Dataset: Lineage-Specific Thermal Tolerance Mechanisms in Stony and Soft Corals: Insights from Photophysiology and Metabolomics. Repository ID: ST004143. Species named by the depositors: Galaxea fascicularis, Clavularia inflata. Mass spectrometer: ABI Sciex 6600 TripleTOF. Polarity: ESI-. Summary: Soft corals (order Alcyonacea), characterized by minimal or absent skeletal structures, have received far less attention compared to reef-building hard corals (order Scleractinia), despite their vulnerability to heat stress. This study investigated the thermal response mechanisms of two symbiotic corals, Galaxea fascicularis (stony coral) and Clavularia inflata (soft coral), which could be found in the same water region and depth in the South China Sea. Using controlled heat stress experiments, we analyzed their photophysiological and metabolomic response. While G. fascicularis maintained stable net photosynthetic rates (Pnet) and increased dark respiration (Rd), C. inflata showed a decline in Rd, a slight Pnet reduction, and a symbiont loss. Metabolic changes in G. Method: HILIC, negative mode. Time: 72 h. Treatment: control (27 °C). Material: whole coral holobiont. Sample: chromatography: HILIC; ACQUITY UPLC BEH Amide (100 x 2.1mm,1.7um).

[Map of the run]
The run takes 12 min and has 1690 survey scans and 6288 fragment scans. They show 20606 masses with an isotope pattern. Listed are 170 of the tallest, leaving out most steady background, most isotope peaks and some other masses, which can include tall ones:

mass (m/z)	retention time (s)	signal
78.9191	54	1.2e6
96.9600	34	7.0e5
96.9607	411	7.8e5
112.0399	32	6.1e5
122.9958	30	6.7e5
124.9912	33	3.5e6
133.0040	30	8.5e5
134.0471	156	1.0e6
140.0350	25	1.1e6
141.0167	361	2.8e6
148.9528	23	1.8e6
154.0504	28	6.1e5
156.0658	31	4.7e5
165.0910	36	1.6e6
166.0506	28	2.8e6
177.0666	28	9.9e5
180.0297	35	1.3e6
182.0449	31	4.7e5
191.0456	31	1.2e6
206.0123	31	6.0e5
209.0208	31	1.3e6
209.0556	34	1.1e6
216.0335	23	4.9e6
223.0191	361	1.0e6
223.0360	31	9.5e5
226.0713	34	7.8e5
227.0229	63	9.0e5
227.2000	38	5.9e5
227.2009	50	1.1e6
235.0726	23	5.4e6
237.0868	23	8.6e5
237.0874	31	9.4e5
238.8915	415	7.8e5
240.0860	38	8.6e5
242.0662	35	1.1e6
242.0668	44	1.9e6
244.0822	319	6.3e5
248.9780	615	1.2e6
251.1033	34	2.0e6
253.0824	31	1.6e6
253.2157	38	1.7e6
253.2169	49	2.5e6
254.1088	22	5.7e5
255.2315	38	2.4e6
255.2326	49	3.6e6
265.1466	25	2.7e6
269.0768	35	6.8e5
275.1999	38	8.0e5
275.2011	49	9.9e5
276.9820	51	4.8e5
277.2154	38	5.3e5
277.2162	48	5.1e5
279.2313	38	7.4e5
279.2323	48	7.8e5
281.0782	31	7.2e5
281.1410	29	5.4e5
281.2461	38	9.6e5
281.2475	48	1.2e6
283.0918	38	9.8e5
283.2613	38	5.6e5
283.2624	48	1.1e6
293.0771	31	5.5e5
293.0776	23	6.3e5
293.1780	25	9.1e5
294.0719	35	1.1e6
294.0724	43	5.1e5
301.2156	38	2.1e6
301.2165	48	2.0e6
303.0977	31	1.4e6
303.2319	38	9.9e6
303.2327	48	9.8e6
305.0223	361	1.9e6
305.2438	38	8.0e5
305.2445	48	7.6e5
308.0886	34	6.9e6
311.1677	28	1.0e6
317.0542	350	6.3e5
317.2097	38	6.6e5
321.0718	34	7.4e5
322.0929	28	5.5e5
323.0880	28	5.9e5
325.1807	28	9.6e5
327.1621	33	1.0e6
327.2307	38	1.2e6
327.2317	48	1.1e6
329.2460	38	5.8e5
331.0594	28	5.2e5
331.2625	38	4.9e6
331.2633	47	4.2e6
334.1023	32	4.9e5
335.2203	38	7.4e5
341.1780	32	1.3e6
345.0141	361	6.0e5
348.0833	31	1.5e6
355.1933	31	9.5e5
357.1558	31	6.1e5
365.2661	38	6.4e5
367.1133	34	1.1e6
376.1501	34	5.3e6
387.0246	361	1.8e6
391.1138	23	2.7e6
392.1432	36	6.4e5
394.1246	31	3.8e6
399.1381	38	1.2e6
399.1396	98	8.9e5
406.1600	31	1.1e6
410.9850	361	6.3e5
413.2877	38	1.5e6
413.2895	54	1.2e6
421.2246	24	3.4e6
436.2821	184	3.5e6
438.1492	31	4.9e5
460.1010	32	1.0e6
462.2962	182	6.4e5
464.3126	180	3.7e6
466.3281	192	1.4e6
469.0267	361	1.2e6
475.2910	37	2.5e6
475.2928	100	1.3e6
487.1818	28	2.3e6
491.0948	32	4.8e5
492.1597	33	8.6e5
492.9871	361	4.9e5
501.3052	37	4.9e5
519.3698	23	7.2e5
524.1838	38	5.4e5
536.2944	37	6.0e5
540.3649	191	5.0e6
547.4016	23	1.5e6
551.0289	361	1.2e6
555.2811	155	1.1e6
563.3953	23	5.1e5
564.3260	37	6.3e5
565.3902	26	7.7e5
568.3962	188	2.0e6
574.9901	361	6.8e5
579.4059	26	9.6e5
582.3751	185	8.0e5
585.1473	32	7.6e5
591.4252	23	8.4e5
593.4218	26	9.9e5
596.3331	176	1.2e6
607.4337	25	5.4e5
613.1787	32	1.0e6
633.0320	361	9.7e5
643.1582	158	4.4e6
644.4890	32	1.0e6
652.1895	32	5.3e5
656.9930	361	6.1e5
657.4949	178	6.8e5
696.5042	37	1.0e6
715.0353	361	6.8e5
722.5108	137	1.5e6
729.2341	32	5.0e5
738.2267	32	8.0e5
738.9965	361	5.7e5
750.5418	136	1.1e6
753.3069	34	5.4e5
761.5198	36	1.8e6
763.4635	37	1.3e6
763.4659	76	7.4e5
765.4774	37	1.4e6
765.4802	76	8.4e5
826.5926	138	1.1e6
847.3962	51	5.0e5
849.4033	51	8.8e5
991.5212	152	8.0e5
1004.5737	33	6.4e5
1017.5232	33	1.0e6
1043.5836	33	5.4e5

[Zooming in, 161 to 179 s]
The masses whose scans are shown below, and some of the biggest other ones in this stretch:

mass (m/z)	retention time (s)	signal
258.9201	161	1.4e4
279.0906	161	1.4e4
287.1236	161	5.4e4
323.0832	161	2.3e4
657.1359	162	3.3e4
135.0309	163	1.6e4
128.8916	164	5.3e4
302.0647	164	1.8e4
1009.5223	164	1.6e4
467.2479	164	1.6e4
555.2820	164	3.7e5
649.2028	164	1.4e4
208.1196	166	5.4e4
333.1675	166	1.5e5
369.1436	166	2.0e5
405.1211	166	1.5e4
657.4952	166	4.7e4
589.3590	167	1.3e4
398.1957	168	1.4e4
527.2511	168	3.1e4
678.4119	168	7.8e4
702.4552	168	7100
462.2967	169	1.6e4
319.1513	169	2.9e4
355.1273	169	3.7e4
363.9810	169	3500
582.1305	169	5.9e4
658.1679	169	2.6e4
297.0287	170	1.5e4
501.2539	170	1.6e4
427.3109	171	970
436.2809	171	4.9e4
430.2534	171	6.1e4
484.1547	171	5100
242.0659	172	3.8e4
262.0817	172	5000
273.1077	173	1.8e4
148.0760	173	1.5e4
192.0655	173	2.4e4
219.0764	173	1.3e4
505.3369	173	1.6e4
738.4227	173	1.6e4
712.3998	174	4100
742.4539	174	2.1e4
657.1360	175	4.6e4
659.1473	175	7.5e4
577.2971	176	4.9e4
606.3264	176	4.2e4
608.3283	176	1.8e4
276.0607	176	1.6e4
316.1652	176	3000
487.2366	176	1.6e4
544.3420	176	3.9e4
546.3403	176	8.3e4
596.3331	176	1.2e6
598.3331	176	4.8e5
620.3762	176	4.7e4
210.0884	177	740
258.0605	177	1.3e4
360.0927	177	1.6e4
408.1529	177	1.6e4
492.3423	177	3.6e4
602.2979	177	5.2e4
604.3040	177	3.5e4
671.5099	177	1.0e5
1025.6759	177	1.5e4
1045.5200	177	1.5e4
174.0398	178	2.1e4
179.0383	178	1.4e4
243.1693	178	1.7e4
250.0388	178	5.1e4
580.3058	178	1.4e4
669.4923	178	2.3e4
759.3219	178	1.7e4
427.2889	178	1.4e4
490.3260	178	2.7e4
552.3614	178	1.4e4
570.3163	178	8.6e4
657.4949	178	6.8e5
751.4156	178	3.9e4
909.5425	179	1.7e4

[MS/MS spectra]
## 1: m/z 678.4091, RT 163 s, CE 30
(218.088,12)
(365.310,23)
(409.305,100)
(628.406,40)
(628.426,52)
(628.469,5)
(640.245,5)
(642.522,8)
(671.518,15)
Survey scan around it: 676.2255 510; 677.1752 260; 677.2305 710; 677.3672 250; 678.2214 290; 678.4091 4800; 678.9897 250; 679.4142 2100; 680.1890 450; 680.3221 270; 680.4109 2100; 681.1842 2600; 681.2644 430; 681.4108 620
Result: [M+Cl]- of C38H61NO7; a weak lead is CCC=CCC=CCC=CCC=CCC=CCC=CCC=CCCCCCC(=O)OCC(O)COC(OCC[N+](C)(C)C)C(=O)[O-] or something close to it. Confidence 0.61.
Peak assignments:
- m/z 628.426 C37H58NO7- loss of CH3Cl
- m/z 409.305 C22H46ClO4-

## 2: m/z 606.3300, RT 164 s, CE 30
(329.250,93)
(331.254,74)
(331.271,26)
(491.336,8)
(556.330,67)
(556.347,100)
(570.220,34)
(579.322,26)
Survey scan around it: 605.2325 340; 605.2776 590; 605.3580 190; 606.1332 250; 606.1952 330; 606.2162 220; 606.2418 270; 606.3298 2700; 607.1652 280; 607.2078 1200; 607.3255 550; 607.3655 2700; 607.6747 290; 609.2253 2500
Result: Losses from the precursor: HCN to 579.322. Ranked ion formulas (unconfirmed): C29H52NO10S- 0.15. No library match.

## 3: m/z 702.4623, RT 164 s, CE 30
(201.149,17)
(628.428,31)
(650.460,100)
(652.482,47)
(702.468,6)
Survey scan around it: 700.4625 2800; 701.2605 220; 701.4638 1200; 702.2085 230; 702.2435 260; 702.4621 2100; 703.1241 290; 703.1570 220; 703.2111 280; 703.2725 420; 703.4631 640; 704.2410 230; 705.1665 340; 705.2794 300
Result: Elutes with scan 1, and the two masses fit one molecule, C38H61NO7, as [M+Cl]- there and [M+CH3COO]- here. The ion is then C40H64NO9-.

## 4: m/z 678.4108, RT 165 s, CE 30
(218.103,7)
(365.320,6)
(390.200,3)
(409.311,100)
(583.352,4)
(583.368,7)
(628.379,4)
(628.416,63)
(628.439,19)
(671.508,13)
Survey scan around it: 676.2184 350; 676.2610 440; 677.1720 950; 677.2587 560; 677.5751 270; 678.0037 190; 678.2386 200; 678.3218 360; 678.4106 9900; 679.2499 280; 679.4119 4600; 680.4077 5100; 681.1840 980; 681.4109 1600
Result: [M+Cl]- of C38H61NO7; a weak lead is CCC=CCC=CCC=CCC=CCC=CCC=CCC=CCCCCCC(=O)OCC(O)COC(OCC[N+](C)(C)C)C(=O)[O-] or something close to it. Confidence 0.63.
Peak assignments:
- m/z 628.379 C37H55ClNO5-
- m/z 365.320 C27H41-
- m/z 218.103 C9H16NO5-

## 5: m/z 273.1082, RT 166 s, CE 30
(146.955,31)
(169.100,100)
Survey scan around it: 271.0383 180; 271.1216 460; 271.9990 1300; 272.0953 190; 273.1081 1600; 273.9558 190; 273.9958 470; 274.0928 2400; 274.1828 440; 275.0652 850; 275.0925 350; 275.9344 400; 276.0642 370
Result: Ion formula probably C11H17N2O6-. A better scan would help confirm this. Some main peaks are unassigned, so the spectrum may be mixed.

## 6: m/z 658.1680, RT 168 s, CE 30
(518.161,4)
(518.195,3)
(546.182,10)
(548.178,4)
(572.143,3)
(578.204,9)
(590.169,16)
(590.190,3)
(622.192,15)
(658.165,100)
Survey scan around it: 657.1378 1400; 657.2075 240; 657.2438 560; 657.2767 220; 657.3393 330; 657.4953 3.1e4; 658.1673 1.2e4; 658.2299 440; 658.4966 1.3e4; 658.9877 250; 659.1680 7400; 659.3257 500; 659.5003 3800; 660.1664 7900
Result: Losses from the precursor: HCl to 622.192. Ranked ion formulas (unconfirmed): C32H33ClNO12- 0.12. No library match. The spectrum may be mixed.

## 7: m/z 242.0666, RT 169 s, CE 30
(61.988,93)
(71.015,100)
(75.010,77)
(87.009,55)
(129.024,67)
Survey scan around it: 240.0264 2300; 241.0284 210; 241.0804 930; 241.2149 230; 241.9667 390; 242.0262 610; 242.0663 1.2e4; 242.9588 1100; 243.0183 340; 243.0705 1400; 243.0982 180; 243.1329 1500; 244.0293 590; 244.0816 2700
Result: Ion formula probably C10H12NO6-. Confidence 0.60.
Peak assignments:
- m/z 87.009 C3H3O3-
- m/z 75.010 C2H3O3-
- m/z 71.015 C3H3O2-

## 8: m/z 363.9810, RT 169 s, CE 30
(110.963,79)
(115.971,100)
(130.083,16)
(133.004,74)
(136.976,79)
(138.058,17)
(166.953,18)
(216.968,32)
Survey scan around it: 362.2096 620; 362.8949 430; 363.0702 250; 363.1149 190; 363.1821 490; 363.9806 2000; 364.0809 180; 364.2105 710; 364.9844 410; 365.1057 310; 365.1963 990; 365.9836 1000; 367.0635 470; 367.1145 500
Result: Reads as inorganic or metal-containing ion. Confidence 0.80.

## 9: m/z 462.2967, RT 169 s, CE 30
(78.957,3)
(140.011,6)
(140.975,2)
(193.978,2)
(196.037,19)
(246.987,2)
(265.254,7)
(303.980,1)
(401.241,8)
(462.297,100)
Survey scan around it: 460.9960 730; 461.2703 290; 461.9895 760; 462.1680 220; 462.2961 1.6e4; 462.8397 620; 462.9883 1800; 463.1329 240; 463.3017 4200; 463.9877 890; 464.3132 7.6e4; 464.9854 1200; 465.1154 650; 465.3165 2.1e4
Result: Composition C23H45NO6P-; not identified further. Confidence 0.99. Class: Glycerophospholipids.
Peak assignments:
- m/z 462.297 C23H45NO6P- (precursor)
- m/z 401.241 C21H38O5P- loss of C2H7NO
- m/z 265.254 C18H33O-
- m/z 196.037 C5H11NO5P-
- m/z 140.011 C2H7NO4P-

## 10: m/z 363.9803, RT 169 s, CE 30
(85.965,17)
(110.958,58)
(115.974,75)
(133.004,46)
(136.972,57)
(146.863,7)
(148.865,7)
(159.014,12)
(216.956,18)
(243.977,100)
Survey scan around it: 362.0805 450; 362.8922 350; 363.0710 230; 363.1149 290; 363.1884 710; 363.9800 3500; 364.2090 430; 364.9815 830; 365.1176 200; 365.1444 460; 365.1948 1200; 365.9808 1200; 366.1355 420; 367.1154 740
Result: Reads as inorganic or metal-containing ion. Confidence 0.80.

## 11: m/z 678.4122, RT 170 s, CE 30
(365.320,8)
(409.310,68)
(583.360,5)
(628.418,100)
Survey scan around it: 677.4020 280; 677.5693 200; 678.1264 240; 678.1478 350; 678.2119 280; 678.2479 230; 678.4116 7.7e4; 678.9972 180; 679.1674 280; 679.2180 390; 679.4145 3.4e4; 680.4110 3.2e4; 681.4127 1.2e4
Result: [M+Cl]- of C38H61NO7; a weak lead is CCC=CCC=CCC=CCC=CCC=CCC=CCC=CCCCCCC(=O)OCC(O)COC(OCC[N+](C)(C)C)C(=O)[O-] or something close to it. Confidence 0.66.
Peak assignments:
- m/z 583.360 C36H52ClO4-
- m/z 365.320 C27H41-

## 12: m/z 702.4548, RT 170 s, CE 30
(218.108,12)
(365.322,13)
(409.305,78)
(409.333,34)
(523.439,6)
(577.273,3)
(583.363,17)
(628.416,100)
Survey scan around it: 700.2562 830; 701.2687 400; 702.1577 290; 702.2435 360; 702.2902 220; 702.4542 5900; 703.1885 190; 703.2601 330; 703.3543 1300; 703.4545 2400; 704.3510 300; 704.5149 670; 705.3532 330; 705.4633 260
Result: Appears at about the same time as scan 1, and together they fit one molecule, C38H61NO7, as [M+Cl]- there and [M+CH3COO]- here. The ion is then C40H64NO9-.
Peak assignments:
- m/z 628.416 C37H58NO7- loss of C3H6O2
- m/z 583.363 C35H51O7-
- m/z 523.439 C32H59O5-
- m/z 409.333 C25H45O4-
- m/z 365.322 C27H41-
Possible structures for C38H61NO7 [M+CH3COO]- (probability):
- 0.30 CCC=CCC=CCC=CCC=CCC=CCC=CCC=CCCCCCC(=O)OCC(O)COC(OCC[N+](C)(C)C)C(=O)[O-]
- 0.70 none of these

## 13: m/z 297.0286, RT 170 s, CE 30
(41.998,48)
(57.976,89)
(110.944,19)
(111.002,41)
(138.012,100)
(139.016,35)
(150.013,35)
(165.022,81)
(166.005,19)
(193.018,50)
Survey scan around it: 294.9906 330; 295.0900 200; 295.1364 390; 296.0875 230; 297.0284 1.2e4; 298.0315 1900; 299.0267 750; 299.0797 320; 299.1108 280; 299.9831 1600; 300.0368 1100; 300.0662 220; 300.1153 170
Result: Ranked ion formulas (unconfirmed): C10H9N4O5S- 0.69. The first would be C10H10N4O5S as [M-H]-. If C10H9N4O5S-: assigned product ions: 150.013 C6H4N3S-, 138.012 C5H4N3S-, 111.002 C4H3N2S-, 57.976 CNS-, 41.998 CNO-. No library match.

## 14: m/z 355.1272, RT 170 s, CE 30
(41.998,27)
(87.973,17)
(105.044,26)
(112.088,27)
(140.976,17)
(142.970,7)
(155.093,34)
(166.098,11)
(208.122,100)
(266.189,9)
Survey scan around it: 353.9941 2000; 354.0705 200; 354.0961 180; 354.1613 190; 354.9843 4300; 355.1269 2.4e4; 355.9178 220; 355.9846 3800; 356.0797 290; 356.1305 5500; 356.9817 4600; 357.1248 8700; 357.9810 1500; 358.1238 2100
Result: Ranked ion formulas (unconfirmed): C11H23N4O7S- 0.10. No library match.

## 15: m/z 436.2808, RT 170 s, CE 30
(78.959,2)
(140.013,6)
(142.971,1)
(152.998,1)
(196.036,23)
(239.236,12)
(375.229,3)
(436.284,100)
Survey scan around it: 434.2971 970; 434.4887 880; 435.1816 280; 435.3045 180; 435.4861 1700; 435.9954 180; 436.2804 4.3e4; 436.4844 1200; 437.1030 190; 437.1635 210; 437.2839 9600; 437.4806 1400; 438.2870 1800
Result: Composition C21H43NO6P-; not identified further. Confidence 1.00. Class: Glycerophospholipids.
Peak assignments:
- m/z 436.284 C21H43NO6P- (precursor)
- m/z 375.229 C19H36O5P- loss of C2H7NO
- m/z 239.236 C16H31O-
- m/z 196.036 C5H11NO5P-
- m/z 78.959 O3P-

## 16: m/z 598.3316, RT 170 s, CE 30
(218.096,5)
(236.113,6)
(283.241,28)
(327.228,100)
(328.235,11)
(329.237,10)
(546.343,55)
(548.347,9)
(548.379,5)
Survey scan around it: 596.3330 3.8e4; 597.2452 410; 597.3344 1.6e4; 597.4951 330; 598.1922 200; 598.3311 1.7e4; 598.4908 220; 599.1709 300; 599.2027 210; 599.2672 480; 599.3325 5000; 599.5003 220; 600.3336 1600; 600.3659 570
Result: Ranked ion formulas (unconfirmed): C27H53NO11P- 0.32. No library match.

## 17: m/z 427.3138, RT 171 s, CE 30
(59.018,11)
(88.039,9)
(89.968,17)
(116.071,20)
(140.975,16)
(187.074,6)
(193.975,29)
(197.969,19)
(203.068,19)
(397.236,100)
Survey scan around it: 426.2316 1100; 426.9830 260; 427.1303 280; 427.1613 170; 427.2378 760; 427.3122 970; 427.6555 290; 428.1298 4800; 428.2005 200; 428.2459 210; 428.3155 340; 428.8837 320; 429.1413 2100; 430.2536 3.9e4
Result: Small ions: 116.071 C5H10NO2-, 88.039 C3H6NO2-. No formula scored well. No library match. The spectrum may be mixed.

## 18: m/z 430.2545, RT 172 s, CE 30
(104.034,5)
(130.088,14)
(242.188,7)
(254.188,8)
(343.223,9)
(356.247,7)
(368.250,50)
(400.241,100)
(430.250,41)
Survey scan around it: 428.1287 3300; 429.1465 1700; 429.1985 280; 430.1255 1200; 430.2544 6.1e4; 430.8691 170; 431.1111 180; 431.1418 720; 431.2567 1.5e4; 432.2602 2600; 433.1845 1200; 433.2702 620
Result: Losses from the precursor: CH2O to 400.241. Small ions: 104.034 C3H6NO3-. Ranked ion formulas (unconfirmed): C20H36N3O7- 0.24. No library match.

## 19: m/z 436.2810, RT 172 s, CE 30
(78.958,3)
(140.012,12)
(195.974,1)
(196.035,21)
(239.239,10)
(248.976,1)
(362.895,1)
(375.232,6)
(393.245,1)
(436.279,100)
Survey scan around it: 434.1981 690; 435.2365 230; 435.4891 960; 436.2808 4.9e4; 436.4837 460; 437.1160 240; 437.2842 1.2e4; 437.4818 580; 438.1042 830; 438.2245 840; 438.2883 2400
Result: Composition C21H43NO6P-; not identified further. Confidence 1.00. Class: Glycerophospholipids.
Peak assignments:
- m/z 436.279 C21H43NO6P- (precursor)
- m/z 375.232 C19H36O5P- loss of C2H7NO
- m/z 239.239 C16H31O-
- m/z 140.012 C2H7NO4P-
- m/z 78.958 O3P-

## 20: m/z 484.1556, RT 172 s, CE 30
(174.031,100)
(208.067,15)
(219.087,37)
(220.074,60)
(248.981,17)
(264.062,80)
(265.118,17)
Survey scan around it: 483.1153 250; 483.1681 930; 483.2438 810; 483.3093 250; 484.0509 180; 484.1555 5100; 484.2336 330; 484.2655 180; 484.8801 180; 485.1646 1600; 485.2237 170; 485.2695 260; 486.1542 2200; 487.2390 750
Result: Ranked ion formulas (unconfirmed): C18H31NO12P- 0.28. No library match.

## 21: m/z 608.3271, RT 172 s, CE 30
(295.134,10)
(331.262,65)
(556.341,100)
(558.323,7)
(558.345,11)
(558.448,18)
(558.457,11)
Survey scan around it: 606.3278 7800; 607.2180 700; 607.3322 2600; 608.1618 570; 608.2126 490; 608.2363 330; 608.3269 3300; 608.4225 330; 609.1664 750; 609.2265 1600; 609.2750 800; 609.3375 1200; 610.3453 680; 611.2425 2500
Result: Ranked ion formulas (unconfirmed): C32H51NO8P- 0.09. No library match.

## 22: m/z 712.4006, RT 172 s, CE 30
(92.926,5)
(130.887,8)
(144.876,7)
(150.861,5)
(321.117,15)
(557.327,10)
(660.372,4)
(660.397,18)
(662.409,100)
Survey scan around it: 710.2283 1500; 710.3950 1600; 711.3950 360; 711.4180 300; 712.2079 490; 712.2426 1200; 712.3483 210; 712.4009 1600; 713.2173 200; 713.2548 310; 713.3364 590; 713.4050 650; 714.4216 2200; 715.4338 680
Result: Ranked ion formulas (unconfirmed): C40H58NO10- 0.13. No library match. The spectrum may be mixed.

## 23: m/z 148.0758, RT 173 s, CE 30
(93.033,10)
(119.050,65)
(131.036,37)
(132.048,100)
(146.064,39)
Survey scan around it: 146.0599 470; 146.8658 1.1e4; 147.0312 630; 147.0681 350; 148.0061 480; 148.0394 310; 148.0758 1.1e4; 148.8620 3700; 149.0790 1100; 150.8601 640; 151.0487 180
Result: Likely formula C9H11NO ([M-H]-, ion C9H10NO-). Some main peaks are unassigned, so the spectrum may be mixed.

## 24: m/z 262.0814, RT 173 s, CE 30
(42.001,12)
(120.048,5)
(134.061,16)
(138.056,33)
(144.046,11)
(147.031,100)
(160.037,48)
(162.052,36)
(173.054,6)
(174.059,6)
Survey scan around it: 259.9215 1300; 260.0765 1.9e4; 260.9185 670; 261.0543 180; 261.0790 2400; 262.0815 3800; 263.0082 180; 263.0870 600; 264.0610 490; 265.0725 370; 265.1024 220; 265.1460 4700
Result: Ranked ion formulas (unconfirmed): C12H12N3O4- 0.43. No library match.

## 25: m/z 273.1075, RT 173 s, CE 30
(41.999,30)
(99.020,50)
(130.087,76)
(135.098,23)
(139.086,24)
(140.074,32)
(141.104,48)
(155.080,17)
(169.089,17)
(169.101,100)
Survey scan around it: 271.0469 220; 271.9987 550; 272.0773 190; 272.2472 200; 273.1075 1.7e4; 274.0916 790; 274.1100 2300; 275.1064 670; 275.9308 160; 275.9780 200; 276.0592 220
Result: Likely formula C11H18N2O6 ([M-H]-, ion C11H17N2O6-). Confidence 0.78. Class: Carboxylic acids and derivatives.
Peak assignments:
- m/z 141.104 C7H13N2O-
- m/z 139.086 C7H11N2O-
- m/z 130.087 C6H12NO2-
- m/z 99.020 C3H3N2O2-
- m/z 41.999 CNO-

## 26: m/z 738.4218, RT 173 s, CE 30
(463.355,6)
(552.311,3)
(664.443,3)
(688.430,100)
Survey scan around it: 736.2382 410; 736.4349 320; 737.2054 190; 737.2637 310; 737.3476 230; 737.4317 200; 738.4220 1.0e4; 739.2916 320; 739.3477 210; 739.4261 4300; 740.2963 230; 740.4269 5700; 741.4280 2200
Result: Tentatively the lipid LPC 32:8 (C40H66NO7P, [M+Cl]-). Confidence 0.57.

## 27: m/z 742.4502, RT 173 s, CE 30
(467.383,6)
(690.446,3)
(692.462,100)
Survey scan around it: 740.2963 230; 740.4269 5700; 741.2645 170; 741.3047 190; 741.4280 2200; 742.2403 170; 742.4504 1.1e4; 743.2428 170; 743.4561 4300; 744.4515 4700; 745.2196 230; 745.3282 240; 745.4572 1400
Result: Tentatively the lipid LPC 32:6 (C40H70NO7P, [M+Cl]-). Confidence 0.57.

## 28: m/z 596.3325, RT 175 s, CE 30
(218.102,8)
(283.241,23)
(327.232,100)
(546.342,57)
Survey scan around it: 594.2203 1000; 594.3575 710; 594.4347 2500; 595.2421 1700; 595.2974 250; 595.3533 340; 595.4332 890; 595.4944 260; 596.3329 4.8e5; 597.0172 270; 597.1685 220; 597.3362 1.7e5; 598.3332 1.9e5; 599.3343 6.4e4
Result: [M+Cl]- of C32H51NO7; a weak lead is LDGCC 22:6, CCC=CCC=CCC=CCC=CCC=CCC=CCCC(=O)OCC(O)COC(OCC[N+](C)(C)C)C(=O)[O-] or something close to it. Confidence 0.52.
Peak assignments:
- m/z 546.342 C31H48NO7- loss of CH3Cl
- m/z 327.232 C22H31O2-
- m/z 283.241 C21H31-
- m/z 218.102 C9H16NO5-

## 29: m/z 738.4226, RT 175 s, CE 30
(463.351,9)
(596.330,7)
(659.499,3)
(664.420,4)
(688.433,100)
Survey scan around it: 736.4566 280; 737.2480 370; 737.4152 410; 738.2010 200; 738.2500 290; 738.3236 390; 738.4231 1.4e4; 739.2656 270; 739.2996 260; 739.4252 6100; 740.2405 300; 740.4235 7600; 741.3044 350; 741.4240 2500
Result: Tentatively the lipid LPC 32:8 (C40H66NO7P, [M+Cl]-). Confidence 0.57.
Peak assignments:
- m/z 664.420 C38H64ClNO4P- loss of C2H2O3

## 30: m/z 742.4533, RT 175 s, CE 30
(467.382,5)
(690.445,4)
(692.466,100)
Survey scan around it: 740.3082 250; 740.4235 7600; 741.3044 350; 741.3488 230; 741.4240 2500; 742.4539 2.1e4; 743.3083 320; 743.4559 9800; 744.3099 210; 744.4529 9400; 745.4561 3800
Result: Ion formula probably C40H70ClNO7P-.

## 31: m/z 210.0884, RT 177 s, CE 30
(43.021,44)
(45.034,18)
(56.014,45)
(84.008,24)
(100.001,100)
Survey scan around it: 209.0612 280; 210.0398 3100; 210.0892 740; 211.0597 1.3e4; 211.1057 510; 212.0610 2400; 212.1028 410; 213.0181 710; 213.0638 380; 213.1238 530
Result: Ion formula probably C9H12N3O3-. Confidence 0.60. The spectrum may be mixed.
Peak assignments:
- m/z 84.008 C3H2NO2-
- m/z 56.014 C2H2NO-
- m/z 45.034 C2H5O-
- m/z 43.021 C2H3O-

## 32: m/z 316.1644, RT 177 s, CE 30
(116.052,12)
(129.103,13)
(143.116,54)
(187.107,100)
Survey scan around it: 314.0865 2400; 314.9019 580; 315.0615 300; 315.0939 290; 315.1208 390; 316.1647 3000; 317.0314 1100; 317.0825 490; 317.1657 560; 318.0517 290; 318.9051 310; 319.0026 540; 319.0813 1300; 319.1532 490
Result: [M-H]- of C17H23N3O3; a weak lead is H-ile-trp-oh, CCC(C)C(N)C(=O)NC(Cc1c[nH]c2ccccc12)C(=O)O or something close to it. Confidence 0.52.
Peak assignments:
- m/z 187.107 C8H15N2O3-
- m/z 129.103 C6H13N2O-
- m/z 116.052 C8H6N-
Possible structures for C17H23N3O3 [M-H]- (probability):
- 0.15 H-ile-trp-oh, CCC(C)C(N)C(=O)NC(Cc1c[nH]c2ccccc12)C(=O)O
- 0.05 Leu-Trp, CC(C)CC(N)C(=O)NC(Cc1c[nH]c2ccccc12)C(=O)O
- 0.80 none of these

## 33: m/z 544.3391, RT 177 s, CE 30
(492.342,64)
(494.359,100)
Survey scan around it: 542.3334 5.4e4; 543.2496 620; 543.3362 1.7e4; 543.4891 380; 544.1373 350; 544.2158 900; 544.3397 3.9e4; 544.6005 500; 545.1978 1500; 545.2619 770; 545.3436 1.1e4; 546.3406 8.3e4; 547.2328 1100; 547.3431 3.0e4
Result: Ranked ion formulas (unconfirmed): C29H51ClNO6- 0.10; C32H50NO4S- 0.10. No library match.

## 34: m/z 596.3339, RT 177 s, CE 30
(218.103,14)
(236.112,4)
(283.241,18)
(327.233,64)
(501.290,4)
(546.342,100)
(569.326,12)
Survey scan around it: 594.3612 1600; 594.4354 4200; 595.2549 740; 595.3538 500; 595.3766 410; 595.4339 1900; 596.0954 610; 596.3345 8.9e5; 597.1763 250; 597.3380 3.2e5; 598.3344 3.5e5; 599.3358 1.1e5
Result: [M+Cl]- of C32H51NO7; a weak lead is LDGCC 22:6, CCC=CCC=CCC=CCC=CCC=CCC=CCCC(=O)OCC(O)COC(OCC[N+](C)(C)C)C(=O)[O-] or something close to it. Confidence 0.52.
Peak assignments:
- m/z 569.326 C31H50ClO7- loss of HCN
- m/z 546.342 C31H48NO7- loss of CH3Cl
- m/z 327.233 C22H31O2-
- m/z 283.241 C21H31-
- m/z 218.103 C9H16NO5-

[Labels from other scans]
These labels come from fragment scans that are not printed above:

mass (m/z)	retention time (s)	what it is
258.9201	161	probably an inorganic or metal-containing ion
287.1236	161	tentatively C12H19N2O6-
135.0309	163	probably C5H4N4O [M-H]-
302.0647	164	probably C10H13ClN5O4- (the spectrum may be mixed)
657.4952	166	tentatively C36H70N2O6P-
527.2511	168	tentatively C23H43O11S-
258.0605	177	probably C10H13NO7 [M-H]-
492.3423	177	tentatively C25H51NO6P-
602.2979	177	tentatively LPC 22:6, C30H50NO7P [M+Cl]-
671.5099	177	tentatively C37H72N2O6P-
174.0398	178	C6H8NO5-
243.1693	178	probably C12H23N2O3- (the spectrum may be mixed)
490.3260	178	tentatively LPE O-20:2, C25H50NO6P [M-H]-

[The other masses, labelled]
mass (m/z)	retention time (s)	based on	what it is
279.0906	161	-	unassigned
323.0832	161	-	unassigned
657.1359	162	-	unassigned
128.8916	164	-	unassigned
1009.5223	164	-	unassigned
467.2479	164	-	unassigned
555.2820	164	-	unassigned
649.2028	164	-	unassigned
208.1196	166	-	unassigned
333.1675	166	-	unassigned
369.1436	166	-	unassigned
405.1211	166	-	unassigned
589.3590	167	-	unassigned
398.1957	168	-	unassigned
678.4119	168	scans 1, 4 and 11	tentatively CCC=CCC=CCC=CCC=CCC=CCC=CCC=CCCCCCC(=O)OCC(O)COC(OCC[N+](C)(C)C)C(=O)[O-] or an isomer, C38H61NO7 [M+Cl]-
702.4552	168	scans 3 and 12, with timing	probably [M+CH3COO]- of the molecule that gives 678.4119 (C38H61NO7)
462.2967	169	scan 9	C23H45NO6P-
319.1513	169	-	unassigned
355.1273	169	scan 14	unassigned
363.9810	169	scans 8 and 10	probably an inorganic or metal-containing ion
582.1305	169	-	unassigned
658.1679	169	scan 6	unassigned
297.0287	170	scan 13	unassigned
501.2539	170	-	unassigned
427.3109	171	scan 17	unassigned
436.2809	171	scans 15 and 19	C21H43NO6P-
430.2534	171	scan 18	unassigned
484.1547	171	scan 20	unassigned
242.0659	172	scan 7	tentatively C10H12NO6-
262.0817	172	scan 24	unassigned
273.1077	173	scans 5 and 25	probably C11H18N2O6 [M-H]-
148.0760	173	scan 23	probably C9H11NO [M-H]- (the spectrum may be mixed)
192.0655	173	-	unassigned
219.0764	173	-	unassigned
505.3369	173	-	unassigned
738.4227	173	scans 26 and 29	tentatively LPC 32:8, C40H66NO7P [M+Cl]-
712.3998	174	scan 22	unassigned
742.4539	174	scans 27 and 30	tentatively LPC 32:6, C40H70NO7P [M+Cl]-
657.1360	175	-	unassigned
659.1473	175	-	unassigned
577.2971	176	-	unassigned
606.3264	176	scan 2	unassigned
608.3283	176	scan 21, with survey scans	probably an isotope peak of 606.3264
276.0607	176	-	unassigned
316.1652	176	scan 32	tentatively H-ile-trp-oh or an isomer, C17H23N3O3 [M-H]-
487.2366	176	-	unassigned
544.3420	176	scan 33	unassigned
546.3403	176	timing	probably an in-source fragment of the molecule that gives 596.3331 (tentatively LDGCC 22:6 or an isomer)
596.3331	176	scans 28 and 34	tentatively LDGCC 22:6 or an isomer, C32H51NO7 [M+Cl]-
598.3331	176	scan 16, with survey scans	probably an isotope peak of 596.3331
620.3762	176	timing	probably [M+CH3COO]- of the molecule that gives 596.3331 (tentatively LDGCC 22:6 or an isomer)
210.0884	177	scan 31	tentatively C9H12N3O3- (the spectrum may be mixed)
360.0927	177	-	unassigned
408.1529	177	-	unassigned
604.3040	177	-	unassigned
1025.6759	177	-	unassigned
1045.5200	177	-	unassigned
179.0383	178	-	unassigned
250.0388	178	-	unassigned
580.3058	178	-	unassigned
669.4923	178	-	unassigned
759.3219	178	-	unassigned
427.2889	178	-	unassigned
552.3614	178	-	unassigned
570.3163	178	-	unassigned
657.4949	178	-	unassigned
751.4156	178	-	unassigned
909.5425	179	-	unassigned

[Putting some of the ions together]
- At 168 s, 2 masses probably come from one molecule, tentatively CCC=CCC=CCC=CCC=CCC=CCC=CCC=CCCCCCC(=O)OCC(O)COC(OCC[N+](C)(C)C)C(=O)[O-] or an isomer (C38H61NO7): 678.4119 [M+Cl]- and 702.4552 [M+CH3COO]-.
- At 176 s, 3 masses probably come from one molecule, tentatively LDGCC 22:6 or an isomer (C32H51NO7): 596.3331 [M+Cl]-, 620.3762 [M+CH3COO]- and 546.3403 fragment.